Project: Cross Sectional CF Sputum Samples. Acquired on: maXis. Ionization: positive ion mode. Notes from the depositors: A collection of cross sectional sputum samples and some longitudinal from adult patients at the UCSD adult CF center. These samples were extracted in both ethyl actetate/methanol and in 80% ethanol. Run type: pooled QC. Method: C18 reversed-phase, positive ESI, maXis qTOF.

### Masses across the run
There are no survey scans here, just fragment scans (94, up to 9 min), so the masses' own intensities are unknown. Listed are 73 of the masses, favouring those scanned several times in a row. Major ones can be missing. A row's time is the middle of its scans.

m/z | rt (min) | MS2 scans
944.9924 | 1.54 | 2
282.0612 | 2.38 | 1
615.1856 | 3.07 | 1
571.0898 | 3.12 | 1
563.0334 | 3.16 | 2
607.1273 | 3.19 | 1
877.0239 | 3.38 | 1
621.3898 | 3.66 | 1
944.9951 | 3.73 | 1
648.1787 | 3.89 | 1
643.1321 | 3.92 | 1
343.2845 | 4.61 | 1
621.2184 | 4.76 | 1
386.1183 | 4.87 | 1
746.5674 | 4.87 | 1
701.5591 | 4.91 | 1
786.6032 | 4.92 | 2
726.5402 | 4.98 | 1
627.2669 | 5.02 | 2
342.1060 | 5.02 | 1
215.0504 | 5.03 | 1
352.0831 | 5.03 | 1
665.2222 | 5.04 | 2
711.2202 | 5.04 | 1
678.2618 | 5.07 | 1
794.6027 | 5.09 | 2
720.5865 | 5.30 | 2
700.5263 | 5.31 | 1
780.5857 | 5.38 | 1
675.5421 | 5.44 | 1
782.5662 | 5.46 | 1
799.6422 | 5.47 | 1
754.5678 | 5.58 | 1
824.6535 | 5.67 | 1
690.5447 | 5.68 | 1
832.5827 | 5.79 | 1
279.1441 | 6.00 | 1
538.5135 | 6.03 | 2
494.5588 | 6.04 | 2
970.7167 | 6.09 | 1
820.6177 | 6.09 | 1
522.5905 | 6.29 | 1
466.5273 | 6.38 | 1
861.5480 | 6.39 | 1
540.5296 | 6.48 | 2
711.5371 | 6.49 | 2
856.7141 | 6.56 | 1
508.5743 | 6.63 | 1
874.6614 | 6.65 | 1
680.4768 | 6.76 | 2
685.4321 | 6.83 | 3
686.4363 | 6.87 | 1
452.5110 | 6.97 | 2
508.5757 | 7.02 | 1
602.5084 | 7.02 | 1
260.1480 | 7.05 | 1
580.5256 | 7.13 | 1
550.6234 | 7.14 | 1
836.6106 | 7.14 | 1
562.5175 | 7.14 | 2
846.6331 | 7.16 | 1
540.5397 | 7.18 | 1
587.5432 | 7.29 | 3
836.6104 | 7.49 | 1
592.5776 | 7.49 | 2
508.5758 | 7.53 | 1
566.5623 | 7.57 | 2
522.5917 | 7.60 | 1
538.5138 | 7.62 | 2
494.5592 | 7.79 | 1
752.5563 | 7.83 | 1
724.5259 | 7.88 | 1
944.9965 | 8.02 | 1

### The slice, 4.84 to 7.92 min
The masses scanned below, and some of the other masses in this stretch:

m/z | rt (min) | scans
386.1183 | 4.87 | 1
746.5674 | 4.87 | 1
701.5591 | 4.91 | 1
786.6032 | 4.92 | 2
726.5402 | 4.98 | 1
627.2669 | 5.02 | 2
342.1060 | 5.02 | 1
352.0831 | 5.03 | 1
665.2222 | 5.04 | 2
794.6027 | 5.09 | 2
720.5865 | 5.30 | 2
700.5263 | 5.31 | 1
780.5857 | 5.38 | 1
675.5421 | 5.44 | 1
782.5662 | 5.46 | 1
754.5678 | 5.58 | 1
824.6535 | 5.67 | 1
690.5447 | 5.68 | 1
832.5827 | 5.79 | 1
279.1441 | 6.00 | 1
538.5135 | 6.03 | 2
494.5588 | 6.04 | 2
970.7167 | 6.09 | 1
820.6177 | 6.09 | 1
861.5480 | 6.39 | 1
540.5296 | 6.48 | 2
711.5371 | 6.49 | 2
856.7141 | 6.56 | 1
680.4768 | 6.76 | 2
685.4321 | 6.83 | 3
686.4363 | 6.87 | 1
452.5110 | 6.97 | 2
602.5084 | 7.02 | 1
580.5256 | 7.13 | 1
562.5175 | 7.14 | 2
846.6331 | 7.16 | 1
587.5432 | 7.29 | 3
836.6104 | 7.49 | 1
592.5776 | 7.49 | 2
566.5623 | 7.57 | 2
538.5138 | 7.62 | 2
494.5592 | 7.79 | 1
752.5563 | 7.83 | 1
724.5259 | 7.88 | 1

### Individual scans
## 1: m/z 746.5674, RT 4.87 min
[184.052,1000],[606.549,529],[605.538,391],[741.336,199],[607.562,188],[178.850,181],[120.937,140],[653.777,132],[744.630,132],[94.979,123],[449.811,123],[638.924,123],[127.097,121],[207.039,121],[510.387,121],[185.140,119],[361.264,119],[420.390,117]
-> Probably PE 36:1, C41H80NO8P, as [M+H]+. (p = 0.75)

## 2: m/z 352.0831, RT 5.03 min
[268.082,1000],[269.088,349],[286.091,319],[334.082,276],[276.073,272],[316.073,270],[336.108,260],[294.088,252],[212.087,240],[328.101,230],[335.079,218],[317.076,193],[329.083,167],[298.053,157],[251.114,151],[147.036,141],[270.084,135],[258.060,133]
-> Losses from the precursor: 3 H2O to 298.053.

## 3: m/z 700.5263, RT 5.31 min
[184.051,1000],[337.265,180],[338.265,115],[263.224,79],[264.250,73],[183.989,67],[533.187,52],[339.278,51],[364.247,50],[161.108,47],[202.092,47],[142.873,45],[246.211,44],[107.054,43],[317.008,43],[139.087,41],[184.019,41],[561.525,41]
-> Ion formula probably C39H75NO7P+. (p = 0.59). Likely class: Glycerophospholipids.
Peak formulas, by exact mass: 561.525 = C37H69O3+; 364.247 = C21H34NO4+

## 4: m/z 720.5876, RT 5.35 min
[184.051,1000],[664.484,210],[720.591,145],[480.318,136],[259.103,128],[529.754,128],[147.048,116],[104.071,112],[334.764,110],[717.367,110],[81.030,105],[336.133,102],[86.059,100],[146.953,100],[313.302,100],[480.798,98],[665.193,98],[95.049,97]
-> Ion formula probably C40H83NO7P+. (p = 0.76). Likely class: Glycerophospholipids.
Peak formulas, by exact mass: 720.591 = C40H83NO7P+ (precursor); 104.071 = C4H10NO2+; 95.049 = C6H7O+; 86.059 = C4H8NO+

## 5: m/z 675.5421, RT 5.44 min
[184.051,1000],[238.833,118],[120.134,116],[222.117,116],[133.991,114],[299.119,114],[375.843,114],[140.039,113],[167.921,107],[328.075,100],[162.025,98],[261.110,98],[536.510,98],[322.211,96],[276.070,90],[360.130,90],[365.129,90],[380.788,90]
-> Candidate ion formulas, none certain: C37H76N2O6P+, score 0.11.

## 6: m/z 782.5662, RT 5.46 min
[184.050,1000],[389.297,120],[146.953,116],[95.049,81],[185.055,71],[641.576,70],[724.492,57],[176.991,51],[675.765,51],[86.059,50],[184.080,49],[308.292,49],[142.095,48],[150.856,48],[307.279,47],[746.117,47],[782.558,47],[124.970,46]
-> Ion formula probably C42H82NNaO8P+. (p = 0.58).
Peak formulas, by exact mass: 782.558 = C42H82NNaO8P+ (precursor); 724.492 = C38H72NNaO8P+ loss of C4H10; 308.292 = C18H39NNaO+; 176.991 = C3H7NaO5P+; 95.049 = C6H7O+; 86.059 = C4H8NO+

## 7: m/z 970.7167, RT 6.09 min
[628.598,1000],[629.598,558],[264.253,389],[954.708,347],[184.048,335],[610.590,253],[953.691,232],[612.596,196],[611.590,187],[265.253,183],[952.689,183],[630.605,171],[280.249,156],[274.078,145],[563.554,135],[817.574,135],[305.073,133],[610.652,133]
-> Probably Hex2Cer 42:3;O2, C54H99NO13, as [M+H]+. (p = 0.75).
Peak formulas, by exact mass: 953.691 = C54H97O13+ loss of NH3; 952.689 = C54H96O13+•; 612.596 = C38H78NO4+; 610.652 = C40H84NO2+; 610.590 = C42H76NO+; 563.554 = C41H71+; 305.073 = C8H17O12+; 274.078 = C7H16NO10+

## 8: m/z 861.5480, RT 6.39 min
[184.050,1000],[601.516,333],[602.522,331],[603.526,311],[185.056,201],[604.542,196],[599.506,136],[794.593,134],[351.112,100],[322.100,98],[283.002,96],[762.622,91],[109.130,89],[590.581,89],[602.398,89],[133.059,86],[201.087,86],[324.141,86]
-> Likely formula C45H81O13P ([M+H]+, ion C45H82O13P+). (p = 0.75). Likely class: Glycerophospholipids.
Peak formulas, by exact mass: 604.542 = C39H72O4+•; 601.516 = C39H69O4+; 599.506 = C39H67O4+; 185.056 = C5H14O5P+

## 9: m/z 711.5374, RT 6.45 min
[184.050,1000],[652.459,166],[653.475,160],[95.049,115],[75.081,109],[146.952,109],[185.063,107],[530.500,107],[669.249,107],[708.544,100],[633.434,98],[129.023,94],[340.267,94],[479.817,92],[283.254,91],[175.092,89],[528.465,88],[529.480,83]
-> Small ions: 75.081 C4H11O+.

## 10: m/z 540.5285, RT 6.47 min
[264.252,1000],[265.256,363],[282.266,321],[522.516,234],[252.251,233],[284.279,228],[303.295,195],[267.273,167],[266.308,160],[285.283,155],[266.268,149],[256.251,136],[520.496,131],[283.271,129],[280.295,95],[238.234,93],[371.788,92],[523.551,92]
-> Losses from the precursor: H2O to 522.516.

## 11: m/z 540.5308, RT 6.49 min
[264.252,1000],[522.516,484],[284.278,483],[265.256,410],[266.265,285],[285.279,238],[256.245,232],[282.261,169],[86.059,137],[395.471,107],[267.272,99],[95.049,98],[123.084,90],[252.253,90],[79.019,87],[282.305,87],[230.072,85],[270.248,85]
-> Small ions: 86.059 C4H8NO+.

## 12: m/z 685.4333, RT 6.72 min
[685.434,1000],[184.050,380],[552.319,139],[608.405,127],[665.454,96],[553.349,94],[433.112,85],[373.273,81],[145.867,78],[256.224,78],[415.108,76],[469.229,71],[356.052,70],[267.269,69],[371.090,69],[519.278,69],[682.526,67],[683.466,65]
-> Ion formula probably C42H63NaO4P+. Another ion of the same compound would help confirm this.

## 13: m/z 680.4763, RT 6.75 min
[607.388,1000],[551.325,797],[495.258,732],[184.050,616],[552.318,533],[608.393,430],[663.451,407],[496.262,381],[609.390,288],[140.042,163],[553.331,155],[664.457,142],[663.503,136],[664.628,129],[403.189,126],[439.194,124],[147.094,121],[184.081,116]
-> Ion formula probably C42H67NO4P+. A better scan would help confirm this.

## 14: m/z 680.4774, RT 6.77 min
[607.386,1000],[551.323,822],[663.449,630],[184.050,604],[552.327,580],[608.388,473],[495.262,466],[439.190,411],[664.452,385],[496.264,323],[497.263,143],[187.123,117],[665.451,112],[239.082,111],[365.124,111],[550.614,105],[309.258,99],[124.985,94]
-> Ion formula probably C42H67NO4P+.

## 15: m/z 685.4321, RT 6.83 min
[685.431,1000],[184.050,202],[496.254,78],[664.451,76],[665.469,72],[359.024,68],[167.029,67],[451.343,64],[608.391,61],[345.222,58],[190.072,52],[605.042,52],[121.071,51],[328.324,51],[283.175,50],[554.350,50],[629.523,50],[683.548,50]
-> Ion formula probably C42H63NaO4P+. Another ion of the same compound would help confirm this.

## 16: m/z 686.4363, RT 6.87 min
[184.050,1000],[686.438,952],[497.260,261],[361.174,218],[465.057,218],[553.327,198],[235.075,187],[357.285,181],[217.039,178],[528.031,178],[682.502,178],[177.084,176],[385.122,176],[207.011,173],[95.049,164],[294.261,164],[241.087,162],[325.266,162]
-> Not annotated.

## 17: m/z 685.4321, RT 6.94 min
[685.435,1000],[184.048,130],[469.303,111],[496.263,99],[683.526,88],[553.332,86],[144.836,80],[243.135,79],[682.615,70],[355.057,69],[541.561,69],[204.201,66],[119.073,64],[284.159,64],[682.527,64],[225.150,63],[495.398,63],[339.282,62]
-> Ion formula probably C42H63NaO4P+. Another ion of the same compound would help confirm this.

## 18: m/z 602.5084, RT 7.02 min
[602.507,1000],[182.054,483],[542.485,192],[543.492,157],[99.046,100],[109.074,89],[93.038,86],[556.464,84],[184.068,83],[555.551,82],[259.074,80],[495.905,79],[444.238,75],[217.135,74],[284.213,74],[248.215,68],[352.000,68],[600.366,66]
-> Losses from the precursor: C2H6O to 556.464, C2H4O2 to 542.485.

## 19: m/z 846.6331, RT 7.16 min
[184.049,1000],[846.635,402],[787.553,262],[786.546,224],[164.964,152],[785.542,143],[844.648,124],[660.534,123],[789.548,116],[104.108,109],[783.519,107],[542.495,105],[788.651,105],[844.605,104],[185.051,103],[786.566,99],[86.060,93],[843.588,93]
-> Small ions: 104.108 C5H14NO+, 86.060 C4H8NO+.

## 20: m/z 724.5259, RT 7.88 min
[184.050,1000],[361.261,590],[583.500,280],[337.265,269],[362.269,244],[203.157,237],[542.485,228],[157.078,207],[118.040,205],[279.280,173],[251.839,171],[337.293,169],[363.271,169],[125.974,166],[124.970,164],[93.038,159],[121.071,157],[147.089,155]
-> Tentatively the lipid PE O-36:5 (C41H74NO7P, [M+H]+). (p = 0.57).
Peak formulas, by exact mass: 363.271 = C26H35O+; 362.269 = C22H36NO3+

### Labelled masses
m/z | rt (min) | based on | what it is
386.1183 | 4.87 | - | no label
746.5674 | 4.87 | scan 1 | likely PE 36:1, C41H80NO8P [M+H]+
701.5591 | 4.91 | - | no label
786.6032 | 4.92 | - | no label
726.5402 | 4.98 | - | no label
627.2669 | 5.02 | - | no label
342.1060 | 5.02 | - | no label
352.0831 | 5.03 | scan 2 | no label
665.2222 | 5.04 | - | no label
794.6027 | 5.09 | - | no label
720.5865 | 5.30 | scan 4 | tentatively C40H83NO7P+
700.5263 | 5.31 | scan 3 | tentatively C39H75NO7P+
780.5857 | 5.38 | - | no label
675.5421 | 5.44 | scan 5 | no label
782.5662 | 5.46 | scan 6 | tentatively C42H82NNaO8P+
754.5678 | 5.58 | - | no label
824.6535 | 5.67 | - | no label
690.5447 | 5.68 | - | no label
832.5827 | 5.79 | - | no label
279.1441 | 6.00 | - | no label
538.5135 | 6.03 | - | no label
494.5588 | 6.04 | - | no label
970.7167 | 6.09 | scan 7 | likely Hex2Cer 42:3;O2, C54H99NO13 [M+H]+
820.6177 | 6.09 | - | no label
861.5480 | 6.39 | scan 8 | probably C45H81O13P [M+H]+
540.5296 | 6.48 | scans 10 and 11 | no label
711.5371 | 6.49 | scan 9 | no label
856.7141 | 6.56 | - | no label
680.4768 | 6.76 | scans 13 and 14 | tentatively C42H67NO4P+
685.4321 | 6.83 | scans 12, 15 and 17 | tentatively C42H63NaO4P+
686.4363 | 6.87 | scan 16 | no label
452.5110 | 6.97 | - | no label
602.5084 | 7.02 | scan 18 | no label
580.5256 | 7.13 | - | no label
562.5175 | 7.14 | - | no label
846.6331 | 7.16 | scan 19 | no label
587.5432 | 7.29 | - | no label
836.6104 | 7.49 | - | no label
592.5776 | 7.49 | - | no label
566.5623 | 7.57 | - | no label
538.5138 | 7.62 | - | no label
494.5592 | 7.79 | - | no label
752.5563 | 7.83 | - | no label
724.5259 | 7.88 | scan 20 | tentatively PE O-36:5, C41H74NO7P [M+H]+